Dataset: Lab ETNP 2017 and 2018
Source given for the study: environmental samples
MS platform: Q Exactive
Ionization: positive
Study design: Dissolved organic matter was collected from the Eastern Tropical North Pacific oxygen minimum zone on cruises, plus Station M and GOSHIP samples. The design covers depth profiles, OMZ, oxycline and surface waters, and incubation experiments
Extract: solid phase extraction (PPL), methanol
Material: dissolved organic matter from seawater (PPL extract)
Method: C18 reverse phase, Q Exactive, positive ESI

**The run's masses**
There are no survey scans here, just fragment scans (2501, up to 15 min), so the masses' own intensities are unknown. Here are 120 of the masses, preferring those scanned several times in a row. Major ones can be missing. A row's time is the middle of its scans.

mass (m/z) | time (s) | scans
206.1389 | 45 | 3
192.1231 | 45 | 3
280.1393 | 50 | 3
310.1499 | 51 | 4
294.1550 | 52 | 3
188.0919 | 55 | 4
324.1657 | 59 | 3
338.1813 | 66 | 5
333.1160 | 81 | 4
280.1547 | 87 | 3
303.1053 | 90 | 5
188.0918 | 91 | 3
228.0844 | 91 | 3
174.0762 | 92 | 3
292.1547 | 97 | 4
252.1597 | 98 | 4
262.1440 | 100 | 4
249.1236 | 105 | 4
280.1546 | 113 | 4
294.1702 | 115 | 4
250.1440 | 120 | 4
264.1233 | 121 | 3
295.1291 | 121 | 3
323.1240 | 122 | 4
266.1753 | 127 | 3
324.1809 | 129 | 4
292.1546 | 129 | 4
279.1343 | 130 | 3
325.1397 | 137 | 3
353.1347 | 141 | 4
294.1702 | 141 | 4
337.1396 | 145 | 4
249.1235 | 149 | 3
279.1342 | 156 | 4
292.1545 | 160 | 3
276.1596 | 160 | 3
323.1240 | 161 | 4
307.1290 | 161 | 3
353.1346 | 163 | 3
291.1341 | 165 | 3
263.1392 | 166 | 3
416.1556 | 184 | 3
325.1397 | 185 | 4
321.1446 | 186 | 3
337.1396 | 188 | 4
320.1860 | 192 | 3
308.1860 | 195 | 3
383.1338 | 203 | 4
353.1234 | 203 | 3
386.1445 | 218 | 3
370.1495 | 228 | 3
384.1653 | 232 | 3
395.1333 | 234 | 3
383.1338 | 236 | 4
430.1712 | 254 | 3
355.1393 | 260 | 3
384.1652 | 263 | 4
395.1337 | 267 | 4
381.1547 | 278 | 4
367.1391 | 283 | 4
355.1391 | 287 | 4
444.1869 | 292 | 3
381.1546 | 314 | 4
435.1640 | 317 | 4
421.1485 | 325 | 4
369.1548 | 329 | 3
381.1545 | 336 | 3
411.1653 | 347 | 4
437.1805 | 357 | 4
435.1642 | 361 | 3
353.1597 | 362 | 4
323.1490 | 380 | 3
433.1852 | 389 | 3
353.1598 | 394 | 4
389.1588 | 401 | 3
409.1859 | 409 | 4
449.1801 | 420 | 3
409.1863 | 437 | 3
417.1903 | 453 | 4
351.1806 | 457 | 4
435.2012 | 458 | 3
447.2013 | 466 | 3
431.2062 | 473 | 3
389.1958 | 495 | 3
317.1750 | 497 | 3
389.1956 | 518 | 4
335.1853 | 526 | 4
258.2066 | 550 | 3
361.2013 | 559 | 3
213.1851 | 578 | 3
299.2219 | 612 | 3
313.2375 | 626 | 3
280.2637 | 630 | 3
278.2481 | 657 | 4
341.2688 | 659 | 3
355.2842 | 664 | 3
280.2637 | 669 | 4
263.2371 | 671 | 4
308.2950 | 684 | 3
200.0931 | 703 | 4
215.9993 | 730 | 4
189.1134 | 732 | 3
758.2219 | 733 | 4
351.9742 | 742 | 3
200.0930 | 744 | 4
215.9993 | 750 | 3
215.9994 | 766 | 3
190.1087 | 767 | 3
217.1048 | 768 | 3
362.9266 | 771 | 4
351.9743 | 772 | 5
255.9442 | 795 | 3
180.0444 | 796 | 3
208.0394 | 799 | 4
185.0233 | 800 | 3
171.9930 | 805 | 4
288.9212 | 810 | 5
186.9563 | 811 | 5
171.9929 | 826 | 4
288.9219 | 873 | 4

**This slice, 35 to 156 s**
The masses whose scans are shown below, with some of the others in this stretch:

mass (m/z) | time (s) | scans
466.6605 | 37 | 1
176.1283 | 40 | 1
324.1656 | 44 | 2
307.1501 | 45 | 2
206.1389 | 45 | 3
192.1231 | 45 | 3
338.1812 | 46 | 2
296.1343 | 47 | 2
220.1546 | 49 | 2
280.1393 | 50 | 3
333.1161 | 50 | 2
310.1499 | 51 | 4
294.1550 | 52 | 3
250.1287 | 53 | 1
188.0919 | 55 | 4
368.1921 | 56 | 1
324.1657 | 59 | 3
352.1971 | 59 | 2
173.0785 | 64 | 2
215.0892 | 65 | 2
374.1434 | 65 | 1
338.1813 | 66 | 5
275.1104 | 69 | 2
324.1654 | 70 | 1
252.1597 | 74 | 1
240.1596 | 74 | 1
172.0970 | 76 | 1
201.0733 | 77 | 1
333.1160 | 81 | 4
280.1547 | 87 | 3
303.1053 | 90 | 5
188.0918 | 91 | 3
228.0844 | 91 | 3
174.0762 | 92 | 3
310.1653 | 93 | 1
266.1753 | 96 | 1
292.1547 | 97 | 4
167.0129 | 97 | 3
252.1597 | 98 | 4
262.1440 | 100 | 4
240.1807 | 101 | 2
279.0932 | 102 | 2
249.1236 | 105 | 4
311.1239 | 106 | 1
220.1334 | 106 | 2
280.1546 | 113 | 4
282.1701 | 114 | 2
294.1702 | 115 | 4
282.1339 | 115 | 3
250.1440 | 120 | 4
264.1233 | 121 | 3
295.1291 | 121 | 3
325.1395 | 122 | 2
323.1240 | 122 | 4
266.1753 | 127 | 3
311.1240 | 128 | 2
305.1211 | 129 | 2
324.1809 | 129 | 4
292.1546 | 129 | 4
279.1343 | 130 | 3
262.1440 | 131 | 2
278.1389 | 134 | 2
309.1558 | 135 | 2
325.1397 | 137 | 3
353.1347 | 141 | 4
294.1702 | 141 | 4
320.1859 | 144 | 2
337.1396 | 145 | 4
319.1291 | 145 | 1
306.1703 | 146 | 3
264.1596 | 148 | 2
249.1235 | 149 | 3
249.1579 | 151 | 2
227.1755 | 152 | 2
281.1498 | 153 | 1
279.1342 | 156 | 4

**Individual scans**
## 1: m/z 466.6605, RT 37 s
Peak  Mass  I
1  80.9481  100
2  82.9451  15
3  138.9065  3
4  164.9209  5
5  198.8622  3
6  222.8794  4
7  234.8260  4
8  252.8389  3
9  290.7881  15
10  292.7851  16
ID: Reads as inorganic or metal-containing ion. Estimated probability 0.80.

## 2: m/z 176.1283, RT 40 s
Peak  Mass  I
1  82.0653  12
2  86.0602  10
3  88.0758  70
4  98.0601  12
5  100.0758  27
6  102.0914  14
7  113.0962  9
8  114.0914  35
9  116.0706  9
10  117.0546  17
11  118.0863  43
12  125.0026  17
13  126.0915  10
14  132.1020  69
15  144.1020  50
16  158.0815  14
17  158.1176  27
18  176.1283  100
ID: Ion C8H18NO3+, likely [M+H]+ of C8H17NO3; structure open. Estimated probability 0.85.
Peaks:
  176.1283 = C8H18NO3+ precursor
  158.1176 = C8H16NO2+ (loss of H2O)
  144.1020 = C7H14NO2+ (loss of CH4O)
  132.1020 = C6H14NO2+ (loss of C2H4O)
  126.0915 = C7H12NO+
  118.0863 = C5H12NO2+ (loss of C3H6O)
  117.0546 = C5H9O3+ (loss of C3H9N)
  116.0706 = C5H10NO2+ (loss of C3H8O)
  114.0914 = C6H12NO+ (loss of C2H6O2)
  113.0962 = C7H13O+ (loss of CH5NO2)
  102.0914 = C5H12NO+ (loss of C3H6O2)
  100.0758 = C5H10NO+ (loss of C3H8O2)
  98.0601 = C5H8NO+
  88.0758 = C4H10NO+ (loss of C4H8O2)
  86.0602 = C4H8NO+ (loss of C4H10O2)
  82.0653 = C5H8N+

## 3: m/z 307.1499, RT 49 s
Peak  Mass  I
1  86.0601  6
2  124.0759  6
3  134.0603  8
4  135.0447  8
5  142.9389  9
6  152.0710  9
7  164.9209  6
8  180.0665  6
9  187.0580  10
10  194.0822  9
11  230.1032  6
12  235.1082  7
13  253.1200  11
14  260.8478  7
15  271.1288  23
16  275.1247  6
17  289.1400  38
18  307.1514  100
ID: Ion C12H23N2O7+, likely [M+H]+ of C12H22N2O7; structure open. Estimated probability 0.90.
Peaks:
  307.1514 = C12H23N2O7+ precursor
  289.1400 = C12H21N2O6+ (loss of H2O)
  275.1247 = C11H19N2O6+ (loss of CH4O)
  271.1288 = C12H19N2O5+ (loss of 2 H2O)
  235.1082 = C12H15N2O3+
  230.1032 = C10H16NO5+ (loss of C2H7NO2)
  194.0822 = C10H12NO3+
  180.0665 = C9H10NO3+
  152.0710 = C8H10NO2+
  135.0447 = C8H7O2+
  134.0603 = C8H8NO+
  124.0759 = C7H10NO+ (loss of C5H13NO6)
  86.0601 = C4H8NO+

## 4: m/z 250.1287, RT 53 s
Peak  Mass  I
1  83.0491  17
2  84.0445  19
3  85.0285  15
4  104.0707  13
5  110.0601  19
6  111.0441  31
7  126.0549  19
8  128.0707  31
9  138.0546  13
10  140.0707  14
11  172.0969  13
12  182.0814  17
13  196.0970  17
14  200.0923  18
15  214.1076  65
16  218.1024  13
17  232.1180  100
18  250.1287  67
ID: The ion is C10H20NO6+. Estimated probability 1.00.
Peaks:
  250.1287 = C10H20NO6+ precursor
  232.1180 = C10H18NO5+ (loss of H2O)
  218.1024 = C9H16NO5+ (loss of CH4O)
  214.1076 = C10H16NO4+ (loss of 2 H2O)
  200.0923 = C9H14NO4+
  196.0970 = C10H14NO3+ (loss of 3 H2O)
  182.0814 = C9H12NO3+
  172.0969 = C8H14NO3+ (loss of C2H6O3)
  140.0707 = C7H10NO2+
  138.0546 = C7H8NO2+
  128.0707 = C6H10NO2+ (loss of C4H10O4)
  126.0549 = C6H8NO2+
  111.0441 = C6H7O2+
  110.0601 = C6H8NO+
  104.0707 = C4H10NO2+ (loss of C6H10O4)
  85.0285 = C4H5O2+ (loss of C6H15NO4)
  84.0445 = C4H6NO+ (loss of C6H14O5)
  83.0491 = C5H7O+ (loss of C5H13NO5)

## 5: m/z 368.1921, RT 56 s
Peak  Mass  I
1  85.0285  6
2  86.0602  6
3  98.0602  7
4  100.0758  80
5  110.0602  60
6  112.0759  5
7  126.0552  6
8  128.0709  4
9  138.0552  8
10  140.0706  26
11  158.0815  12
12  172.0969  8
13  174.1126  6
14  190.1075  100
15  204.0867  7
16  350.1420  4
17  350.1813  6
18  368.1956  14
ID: Level 4: C15H30NO9+.
Peaks:
  368.1956 = C15H30NO9+ precursor
  350.1813 = C15H28NO8+ (loss of H2O)
  204.0867 = C8H14NO5+ (loss of C7H16O4)
  190.1075 = C8H16NO4+ (loss of C7H14O5)
  174.1126 = C8H16NO3+ (loss of C7H14O6)
  172.0969 = C8H14NO3+ (loss of C7H16O6)
  158.0815 = C7H12NO3+
  140.0706 = C7H10NO2+
  138.0552 = C7H8NO2+
  128.0709 = C6H10NO2+
  126.0552 = C6H8NO2+
  112.0759 = C6H10NO+
  110.0602 = C6H8NO+
  100.0758 = C5H10NO+
  98.0602 = C5H8NO+
  86.0602 = C4H8NO+
  85.0285 = C4H5O2+

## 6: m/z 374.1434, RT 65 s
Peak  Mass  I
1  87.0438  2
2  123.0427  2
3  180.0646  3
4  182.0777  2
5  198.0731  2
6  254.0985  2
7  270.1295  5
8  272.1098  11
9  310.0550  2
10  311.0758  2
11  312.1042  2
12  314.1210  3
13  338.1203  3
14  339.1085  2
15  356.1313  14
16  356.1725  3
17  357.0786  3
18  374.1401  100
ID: Low-mass fragments fit 87.0438 C4H7O2+.

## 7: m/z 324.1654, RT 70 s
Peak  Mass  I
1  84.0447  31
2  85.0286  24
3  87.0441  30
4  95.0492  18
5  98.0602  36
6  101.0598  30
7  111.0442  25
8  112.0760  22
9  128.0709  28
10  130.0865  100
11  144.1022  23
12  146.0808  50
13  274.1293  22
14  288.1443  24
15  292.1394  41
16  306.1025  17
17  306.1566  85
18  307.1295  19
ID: Ion C13H26NO8+, likely [M+H]+ of C13H25NO8; structure open. Estimated probability 0.87.
Peaks:
  292.1394 = C12H22NO7+ (loss of CH4O)
  288.1443 = C13H22NO6+ (loss of 2 H2O)
  274.1293 = C12H20NO6+
  146.0808 = C6H12NO3+ (loss of C7H14O5)
  144.1022 = C7H14NO2+ (loss of C6H12O6)
  130.0865 = C6H12NO2+ (loss of C7H14O6)
  128.0709 = C6H10NO2+ (loss of C7H16O6)
  112.0760 = C6H10NO+
  111.0442 = C6H7O2+
  101.0598 = C5H9O2+
  98.0602 = C5H8NO+
  95.0492 = C6H7O+
  87.0441 = C4H7O2+
  85.0286 = C4H5O2+
  84.0447 = C4H6NO+

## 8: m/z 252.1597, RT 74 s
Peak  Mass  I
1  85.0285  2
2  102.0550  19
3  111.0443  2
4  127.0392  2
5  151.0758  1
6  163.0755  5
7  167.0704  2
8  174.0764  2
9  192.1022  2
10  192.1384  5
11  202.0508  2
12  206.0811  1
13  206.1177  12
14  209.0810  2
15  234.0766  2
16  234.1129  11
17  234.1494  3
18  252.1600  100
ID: Best ion formula, uncertain: C14H22NO3+. Estimated probability 0.90.
Peaks:
  252.1600 = C14H22NO3+ precursor
  234.1494 = C14H20NO2+ (loss of H2O)
  206.1177 = C12H16NO2+ (loss of C2H6O)
  192.1384 = C12H18NO+ (loss of C2H4O2)
  192.1022 = C11H14NO2+ (loss of C3H8O)
  167.0704 = C9H11O3+ (loss of C5H11N)
  163.0755 = C10H11O2+ (loss of C4H11NO)
  151.0758 = C9H11O2+ (loss of C5H11NO)
  127.0392 = C6H7O3+ (loss of C8H15N)
  111.0443 = C6H7O2+ (loss of C8H15NO)
  102.0550 = C4H8NO2+ (loss of C10H14O)
  85.0285 = C4H5O2+ (loss of C10H17NO)

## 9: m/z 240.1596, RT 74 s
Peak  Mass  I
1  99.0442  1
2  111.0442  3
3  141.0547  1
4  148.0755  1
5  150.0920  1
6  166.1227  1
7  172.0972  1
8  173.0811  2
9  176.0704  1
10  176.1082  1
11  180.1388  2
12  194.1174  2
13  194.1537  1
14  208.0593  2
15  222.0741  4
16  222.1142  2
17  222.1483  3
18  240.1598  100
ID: Ion C13H22NO3+, likely [M+H]+ of C13H21NO3; structure open. Estimated probability 0.75.
Peaks:
  240.1598 = C13H22NO3+ precursor
  222.1483 = C13H20NO2+ (loss of H2O)
  194.1537 = C12H20NO+ (loss of CH2O2)
  194.1174 = C11H16NO2+ (loss of C2H6O)
  180.1388 = C11H18NO+ (loss of C2H4O2)
  172.0972 = C8H14NO3+ (loss of C5H8)
  166.1227 = C10H16NO+ (loss of C3H6O2)
  150.0920 = C9H12NO+ (loss of C4H10O2)
  141.0547 = C7H9O3+ (loss of C6H13N)
  111.0442 = C6H7O2+ (loss of C7H15NO)
  99.0442 = C5H7O2+ (loss of C8H15NO)
Possible structures for C13H21NO3 [M+H]+ (probability):
  isoetharine, CCC(NC(C)C)C(O)c1ccc(O)c(O)c1, p=0.04
  Cc1ccc(O)c(N(CC(C)O)CC(C)O)c1 (in silico), p=0.03
  Cc1ccc(N(CC(C)O)CC(C)O)cc1O (in silico), p=0.03
  other, p=0.90

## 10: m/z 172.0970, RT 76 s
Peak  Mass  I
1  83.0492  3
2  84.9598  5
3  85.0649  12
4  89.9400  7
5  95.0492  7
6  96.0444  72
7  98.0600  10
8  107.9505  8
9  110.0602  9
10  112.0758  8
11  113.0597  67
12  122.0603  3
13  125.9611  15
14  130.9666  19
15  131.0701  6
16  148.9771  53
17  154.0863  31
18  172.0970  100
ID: Best ion formula, uncertain: C8H14NO3+. Estimated probability 0.62.
Peaks:
  172.0970 = C8H14NO3+ precursor
  154.0863 = C8H12NO2+ (loss of H2O)
  131.0701 = C6H11O3+ (loss of C2H3N)
  122.0603 = C7H8NO+
  113.0597 = C6H9O2+ (loss of C2H5NO)
  112.0758 = C6H10NO+ (loss of C2H4O2)
  110.0602 = C6H8NO+ (loss of C2H6O2)
  98.0600 = C5H8NO+ (loss of C3H6O2)
  96.0444 = C5H6NO+ (loss of C3H8O2)
  95.0492 = C6H7O+ (loss of C2H7NO2)
  85.0649 = C5H9O+ (loss of C3H5NO2)
  83.0492 = C5H7O+ (loss of C3H7NO2)

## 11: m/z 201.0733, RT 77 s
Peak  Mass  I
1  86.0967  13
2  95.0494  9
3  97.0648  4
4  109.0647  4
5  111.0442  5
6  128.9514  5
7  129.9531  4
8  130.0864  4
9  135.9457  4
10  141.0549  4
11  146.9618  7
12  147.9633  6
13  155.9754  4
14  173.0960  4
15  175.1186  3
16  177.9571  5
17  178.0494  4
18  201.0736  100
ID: Unassigned.

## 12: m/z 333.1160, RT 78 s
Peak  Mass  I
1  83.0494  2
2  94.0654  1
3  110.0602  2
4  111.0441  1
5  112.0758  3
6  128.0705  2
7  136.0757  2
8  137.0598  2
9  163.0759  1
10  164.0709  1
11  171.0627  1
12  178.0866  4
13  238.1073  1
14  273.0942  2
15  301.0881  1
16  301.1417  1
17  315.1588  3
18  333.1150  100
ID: Best ion formula, uncertain: C12H22NaO9+. This scan alone may not settle the call.

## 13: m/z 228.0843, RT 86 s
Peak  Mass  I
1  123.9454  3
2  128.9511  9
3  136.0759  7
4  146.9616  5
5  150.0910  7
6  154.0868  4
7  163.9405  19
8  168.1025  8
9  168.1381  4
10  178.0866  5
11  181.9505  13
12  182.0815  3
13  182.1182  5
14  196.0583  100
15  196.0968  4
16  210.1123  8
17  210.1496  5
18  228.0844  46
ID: Ion C8H15NNaO5+, likely [M+Na]+ of C8H15NO5; structure open. Estimated probability 0.75.
Peaks:
  228.0844 = C8H15NNaO5+ precursor
  196.0583 = C7H11NNaO4+ (loss of CH4O)
  136.0759 = C8H10NO+

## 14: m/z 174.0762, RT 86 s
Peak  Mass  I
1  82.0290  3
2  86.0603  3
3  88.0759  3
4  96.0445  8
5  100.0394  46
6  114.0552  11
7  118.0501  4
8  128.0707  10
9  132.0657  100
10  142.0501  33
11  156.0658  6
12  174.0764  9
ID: Ion C7H12NO4+, likely [M+H]+ of C7H11NO4; structure open. Estimated probability 0.89.
Peaks:
  174.0764 = C7H12NO4+ precursor
  156.0658 = C7H10NO3+ (loss of H2O)
  142.0501 = C6H8NO3+ (loss of CH4O)
  132.0657 = C5H10NO3+ (loss of C2H2O)
  128.0707 = C6H10NO2+ (loss of CH2O2)
  114.0552 = C5H8NO2+ (loss of C2H4O2)
  100.0394 = C4H6NO2+ (loss of C3H6O2)
  96.0445 = C5H6NO+ (loss of C2H6O3)

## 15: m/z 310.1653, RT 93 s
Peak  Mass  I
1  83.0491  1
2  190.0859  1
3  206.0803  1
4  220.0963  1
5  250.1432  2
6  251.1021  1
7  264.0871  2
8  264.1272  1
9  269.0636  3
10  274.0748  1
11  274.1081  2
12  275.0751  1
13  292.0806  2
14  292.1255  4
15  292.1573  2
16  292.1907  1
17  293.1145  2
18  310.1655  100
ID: The ion is C16H24NO5+. This ion alone may not settle the call.

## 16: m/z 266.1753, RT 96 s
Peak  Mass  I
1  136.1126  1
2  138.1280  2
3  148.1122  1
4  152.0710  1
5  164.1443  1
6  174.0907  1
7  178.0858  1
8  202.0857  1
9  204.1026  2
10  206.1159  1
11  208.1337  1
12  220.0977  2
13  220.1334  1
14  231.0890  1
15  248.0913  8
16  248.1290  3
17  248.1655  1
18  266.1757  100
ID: The ion is C15H24NO3+. This scan alone may not settle the call.

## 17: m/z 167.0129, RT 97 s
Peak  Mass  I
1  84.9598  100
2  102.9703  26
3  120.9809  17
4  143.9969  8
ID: Reads as inorganic or metal-containing ion. Estimated probability 0.80.

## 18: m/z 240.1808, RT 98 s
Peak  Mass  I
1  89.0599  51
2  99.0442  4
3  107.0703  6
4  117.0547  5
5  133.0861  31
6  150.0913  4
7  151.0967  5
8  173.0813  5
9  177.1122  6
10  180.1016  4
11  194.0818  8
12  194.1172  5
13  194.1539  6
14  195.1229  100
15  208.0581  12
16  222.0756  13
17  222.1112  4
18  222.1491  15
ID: Ion C10H26NO5+, likely [M+NH4]+ of C10H22O5; structure open. This scan alone may not settle the call. Estimated probability 0.85.
Peaks:
  195.1229 = C8H19O5+ (loss of C2H7N)
  177.1122 = C8H17O4+
  151.0967 = C6H15O4+ (loss of C4H11NO)
  117.0547 = C5H9O3+
  107.0703 = C4H11O3+ (loss of C6H15NO2)
  89.0599 = C4H9O2+

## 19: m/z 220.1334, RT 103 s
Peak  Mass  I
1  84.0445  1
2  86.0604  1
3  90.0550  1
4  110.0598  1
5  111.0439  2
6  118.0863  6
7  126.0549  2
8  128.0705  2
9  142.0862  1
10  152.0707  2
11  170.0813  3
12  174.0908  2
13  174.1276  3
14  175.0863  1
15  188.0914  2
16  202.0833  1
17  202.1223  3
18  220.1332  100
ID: Ion C13H18NO2+, likely [M+H]+ of C13H17NO2; structure open. Estimated probability 0.84.
Peaks:
  220.1332 = C13H18NO2+ precursor
  202.1223 = C13H16NO+ (loss of H2O)
  174.1276 = C12H16N+ (loss of CH2O2)
  174.0908 = C11H12NO+ (loss of C2H6O)
  152.0707 = C8H10NO2+ (loss of C5H8)
  142.0862 = C7H12NO2+ (loss of C6H6)
  128.0705 = C6H10NO2+ (loss of C7H8)
  126.0549 = C6H8NO2+ (loss of C7H10)
  118.0863 = C5H12NO2+ (loss of C8H6)
  111.0439 = C6H7O2+ (loss of C7H11N)
  110.0598 = C6H8NO+ (loss of C7H10O)
  90.0550 = C3H8NO2+ (loss of C10H10)
  86.0604 = C4H8NO+ (loss of C9H10O)
  84.0445 = C4H6NO+ (loss of C9H12O)

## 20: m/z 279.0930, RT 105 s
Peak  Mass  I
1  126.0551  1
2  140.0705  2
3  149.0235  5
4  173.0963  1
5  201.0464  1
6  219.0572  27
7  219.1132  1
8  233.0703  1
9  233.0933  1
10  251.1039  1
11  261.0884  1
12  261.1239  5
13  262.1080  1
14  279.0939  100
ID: Best ion formula, uncertain: C18H16OP+.

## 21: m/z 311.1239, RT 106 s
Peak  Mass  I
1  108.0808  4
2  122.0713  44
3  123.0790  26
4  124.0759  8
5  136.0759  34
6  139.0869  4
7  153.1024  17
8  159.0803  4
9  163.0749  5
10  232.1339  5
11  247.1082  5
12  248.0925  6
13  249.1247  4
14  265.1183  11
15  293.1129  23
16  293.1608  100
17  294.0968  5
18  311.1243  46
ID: Best ion formula, uncertain: C14H19N2O6+.

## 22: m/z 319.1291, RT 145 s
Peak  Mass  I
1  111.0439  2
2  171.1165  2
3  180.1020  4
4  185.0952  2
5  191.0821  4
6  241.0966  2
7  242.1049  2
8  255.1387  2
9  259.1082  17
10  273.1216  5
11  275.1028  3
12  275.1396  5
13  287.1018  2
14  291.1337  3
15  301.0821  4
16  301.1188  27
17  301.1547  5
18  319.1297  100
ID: The ion is C16H19N2O5+. Estimated probability 1.00.
Peaks:
  319.1297 = C16H19N2O5+ precursor
  301.1188 = C16H17N2O4+ (loss of H2O)
  291.1337 = C15H19N2O4+ (loss of CO)
  275.1396 = C15H19N2O3+ (loss of CO2)
  275.1028 = C14H15N2O4+ (loss of C2H4O)
  259.1082 = C14H15N2O3+ (loss of C2H4O2)
  241.0966 = C14H13N2O2+ (loss of C2H6O3)
  191.0821 = C10H11N2O2+ (loss of C6H8O3)
  180.1020 = C10H14NO2+ (loss of C6H5NO3)
  171.1165 = C13H15+ (loss of C3H4N2O5)
  111.0439 = C6H7O2+

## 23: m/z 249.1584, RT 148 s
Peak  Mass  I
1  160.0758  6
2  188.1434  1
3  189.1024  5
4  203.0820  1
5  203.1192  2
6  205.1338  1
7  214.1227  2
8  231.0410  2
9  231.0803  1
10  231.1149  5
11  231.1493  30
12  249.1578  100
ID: Best ion formula, uncertain: C12H22N2NaO2+. This ion alone may not settle the call.

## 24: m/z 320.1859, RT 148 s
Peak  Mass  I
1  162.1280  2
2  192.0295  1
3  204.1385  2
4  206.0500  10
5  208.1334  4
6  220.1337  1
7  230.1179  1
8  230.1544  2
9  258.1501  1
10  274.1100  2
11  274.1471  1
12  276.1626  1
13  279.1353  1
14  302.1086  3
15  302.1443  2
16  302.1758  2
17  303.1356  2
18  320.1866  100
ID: The ion is C18H26NO4+. This scan alone may not settle the call.

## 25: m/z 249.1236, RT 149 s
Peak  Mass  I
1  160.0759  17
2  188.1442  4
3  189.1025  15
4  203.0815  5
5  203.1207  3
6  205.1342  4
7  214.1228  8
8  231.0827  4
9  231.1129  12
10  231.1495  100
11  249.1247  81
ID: The ion is C13H17N2O3+.

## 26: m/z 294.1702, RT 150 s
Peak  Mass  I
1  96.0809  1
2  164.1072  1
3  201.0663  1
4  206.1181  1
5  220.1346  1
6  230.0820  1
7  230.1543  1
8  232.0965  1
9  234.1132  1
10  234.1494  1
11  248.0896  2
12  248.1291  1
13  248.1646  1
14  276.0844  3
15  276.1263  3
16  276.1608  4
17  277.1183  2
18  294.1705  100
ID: Best ion formula, uncertain: C16H24NO4+.

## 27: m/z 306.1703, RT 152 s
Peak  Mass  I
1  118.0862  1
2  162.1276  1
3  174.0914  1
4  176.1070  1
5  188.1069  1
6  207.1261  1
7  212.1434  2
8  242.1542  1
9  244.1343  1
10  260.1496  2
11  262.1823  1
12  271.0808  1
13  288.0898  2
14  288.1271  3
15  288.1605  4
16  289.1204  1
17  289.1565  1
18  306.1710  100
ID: The ion is C17H24NO4+. This scan alone may not settle the call. Estimated probability 0.91.
Peaks:
  306.1710 = C17H24NO4+ precursor
  288.1605 = C17H22NO3+ (loss of H2O)
  244.1343 = C15H18NO2+ (loss of C2H6O2)
  242.1542 = C16H20NO+ (loss of CH2O2 + H2O)
  212.1434 = C15H18N+ (loss of C2H6O4)
  207.1261 = C12H17NO2+•
  188.1069 = C12H14NO+ (loss of C5H10O3)
  176.1070 = C11H14NO+ (loss of C6H10O3)
  174.0914 = C11H12NO+ (loss of C6H12O3)
  162.1276 = C11H16N+ (loss of C6H8O4)
  118.0862 = C5H12NO2+ (loss of C12H12O2)

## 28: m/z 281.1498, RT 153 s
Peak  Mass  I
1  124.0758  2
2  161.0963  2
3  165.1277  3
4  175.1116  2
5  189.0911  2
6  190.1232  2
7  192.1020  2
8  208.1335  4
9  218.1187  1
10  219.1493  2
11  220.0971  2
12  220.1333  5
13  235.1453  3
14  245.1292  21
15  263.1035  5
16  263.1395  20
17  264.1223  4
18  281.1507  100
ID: The ion is C14H21N2O4+. This scan alone may not settle the call. Estimated probability 0.90.
Peaks:
  281.1507 = C14H21N2O4+ precursor
  263.1395 = C14H19N2O3+ (loss of H2O)
  245.1292 = C14H17N2O2+ (loss of 2 H2O)
  235.1453 = C13H19N2O2+ (loss of CH2O2)
  220.1333 = C13H18NO2+ (loss of CH3NO2)
  220.0971 = C12H14NO3+ (loss of C2H7NO)
  219.1493 = C13H19N2O+ (loss of CH2O3)
  218.1187 = C13H16NO2+ (loss of CH5NO2)
  208.1335 = C12H18NO2+ (loss of C2H3NO2)
  192.1020 = C11H14NO2+ (loss of C3H7NO2)
  190.1232 = C12H16NO+ (loss of C2H5NO3)
  189.0911 = C12H13O2+ (loss of C2H8N2O2)
  175.1116 = C12H15O+ (loss of C2H6N2O3)
  165.1277 = C11H17O+ (loss of C3H4N2O3)
  161.0963 = C11H13O+ (loss of C3H8N2O3)
  124.0758 = C7H10NO+ (loss of C7H11NO3)

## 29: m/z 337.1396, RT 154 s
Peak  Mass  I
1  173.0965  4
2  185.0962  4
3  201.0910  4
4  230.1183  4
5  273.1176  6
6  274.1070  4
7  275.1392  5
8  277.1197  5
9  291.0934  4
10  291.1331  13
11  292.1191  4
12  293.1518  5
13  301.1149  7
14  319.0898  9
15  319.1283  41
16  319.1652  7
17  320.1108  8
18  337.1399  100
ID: Best ion formula, uncertain: C16H21N2O6+.

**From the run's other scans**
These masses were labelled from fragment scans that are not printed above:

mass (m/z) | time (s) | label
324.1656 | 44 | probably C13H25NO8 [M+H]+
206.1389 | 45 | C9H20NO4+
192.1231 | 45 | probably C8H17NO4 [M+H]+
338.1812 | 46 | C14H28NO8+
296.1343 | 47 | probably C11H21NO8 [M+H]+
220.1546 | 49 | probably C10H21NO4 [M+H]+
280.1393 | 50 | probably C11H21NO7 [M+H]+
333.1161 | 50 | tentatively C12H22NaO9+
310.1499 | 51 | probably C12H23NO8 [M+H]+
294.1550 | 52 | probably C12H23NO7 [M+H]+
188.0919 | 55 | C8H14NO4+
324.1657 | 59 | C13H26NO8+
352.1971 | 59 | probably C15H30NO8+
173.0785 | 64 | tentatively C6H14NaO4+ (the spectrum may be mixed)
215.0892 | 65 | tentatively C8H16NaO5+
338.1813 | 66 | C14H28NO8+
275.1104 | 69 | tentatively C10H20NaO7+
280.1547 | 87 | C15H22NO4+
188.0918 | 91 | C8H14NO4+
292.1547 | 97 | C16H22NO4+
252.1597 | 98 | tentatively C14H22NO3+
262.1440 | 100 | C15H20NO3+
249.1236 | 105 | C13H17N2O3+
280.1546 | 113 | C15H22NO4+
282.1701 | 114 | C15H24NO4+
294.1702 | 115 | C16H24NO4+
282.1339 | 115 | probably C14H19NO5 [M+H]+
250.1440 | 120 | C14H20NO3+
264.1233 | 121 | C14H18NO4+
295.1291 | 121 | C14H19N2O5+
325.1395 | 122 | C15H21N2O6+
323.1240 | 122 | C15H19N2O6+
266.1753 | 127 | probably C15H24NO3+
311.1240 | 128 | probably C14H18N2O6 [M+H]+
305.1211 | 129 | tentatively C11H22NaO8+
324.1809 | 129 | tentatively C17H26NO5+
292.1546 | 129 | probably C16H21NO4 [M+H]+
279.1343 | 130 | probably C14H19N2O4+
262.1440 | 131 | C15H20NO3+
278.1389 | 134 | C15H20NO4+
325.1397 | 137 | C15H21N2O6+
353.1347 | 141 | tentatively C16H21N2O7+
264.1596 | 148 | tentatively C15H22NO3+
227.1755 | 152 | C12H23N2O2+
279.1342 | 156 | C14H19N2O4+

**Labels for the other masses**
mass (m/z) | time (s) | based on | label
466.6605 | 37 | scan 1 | probably an inorganic or metal-containing ion
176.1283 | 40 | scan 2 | probably C8H17NO3 [M+H]+
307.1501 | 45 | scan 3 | probably C12H22N2O7 [M+H]+
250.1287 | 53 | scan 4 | C10H20NO6+
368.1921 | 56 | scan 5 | C15H30NO9+
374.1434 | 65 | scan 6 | unassigned
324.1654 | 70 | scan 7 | probably C13H25NO8 [M+H]+
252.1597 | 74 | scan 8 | tentatively C14H22NO3+
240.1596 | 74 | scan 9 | probably C13H21NO3 [M+H]+
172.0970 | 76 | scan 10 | tentatively C8H14NO3+
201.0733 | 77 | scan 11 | unassigned
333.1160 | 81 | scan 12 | tentatively C12H22NaO9+
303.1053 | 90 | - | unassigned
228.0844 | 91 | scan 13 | probably C8H15NO5 [M+Na]+
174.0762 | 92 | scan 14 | probably C7H11NO4 [M+H]+
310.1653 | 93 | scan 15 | probably C16H24NO5+
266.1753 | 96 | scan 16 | probably C15H24NO3+
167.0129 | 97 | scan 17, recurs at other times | probably an inorganic or metal-containing ion (perhaps background, or a peak's tail)
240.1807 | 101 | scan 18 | probably C10H22O5 [M+NH4]+
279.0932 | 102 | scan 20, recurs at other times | tentatively C18H16OP+ (perhaps background, or a peak's tail)
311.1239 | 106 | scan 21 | tentatively C14H19N2O6+
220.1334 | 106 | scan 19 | probably C13H17NO2 [M+H]+
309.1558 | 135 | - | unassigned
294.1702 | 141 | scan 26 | tentatively C16H24NO4+
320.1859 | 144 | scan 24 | probably C18H26NO4+
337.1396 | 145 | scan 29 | tentatively C16H21N2O6+
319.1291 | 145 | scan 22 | C16H19N2O5+
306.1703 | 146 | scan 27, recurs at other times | probably C17H24NO4+ (perhaps background, or a peak's tail)
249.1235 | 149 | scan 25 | probably C13H17N2O3+
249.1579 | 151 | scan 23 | tentatively C12H22N2NaO2+
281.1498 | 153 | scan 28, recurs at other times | probably C14H21N2O4+ (perhaps background, or a peak's tail)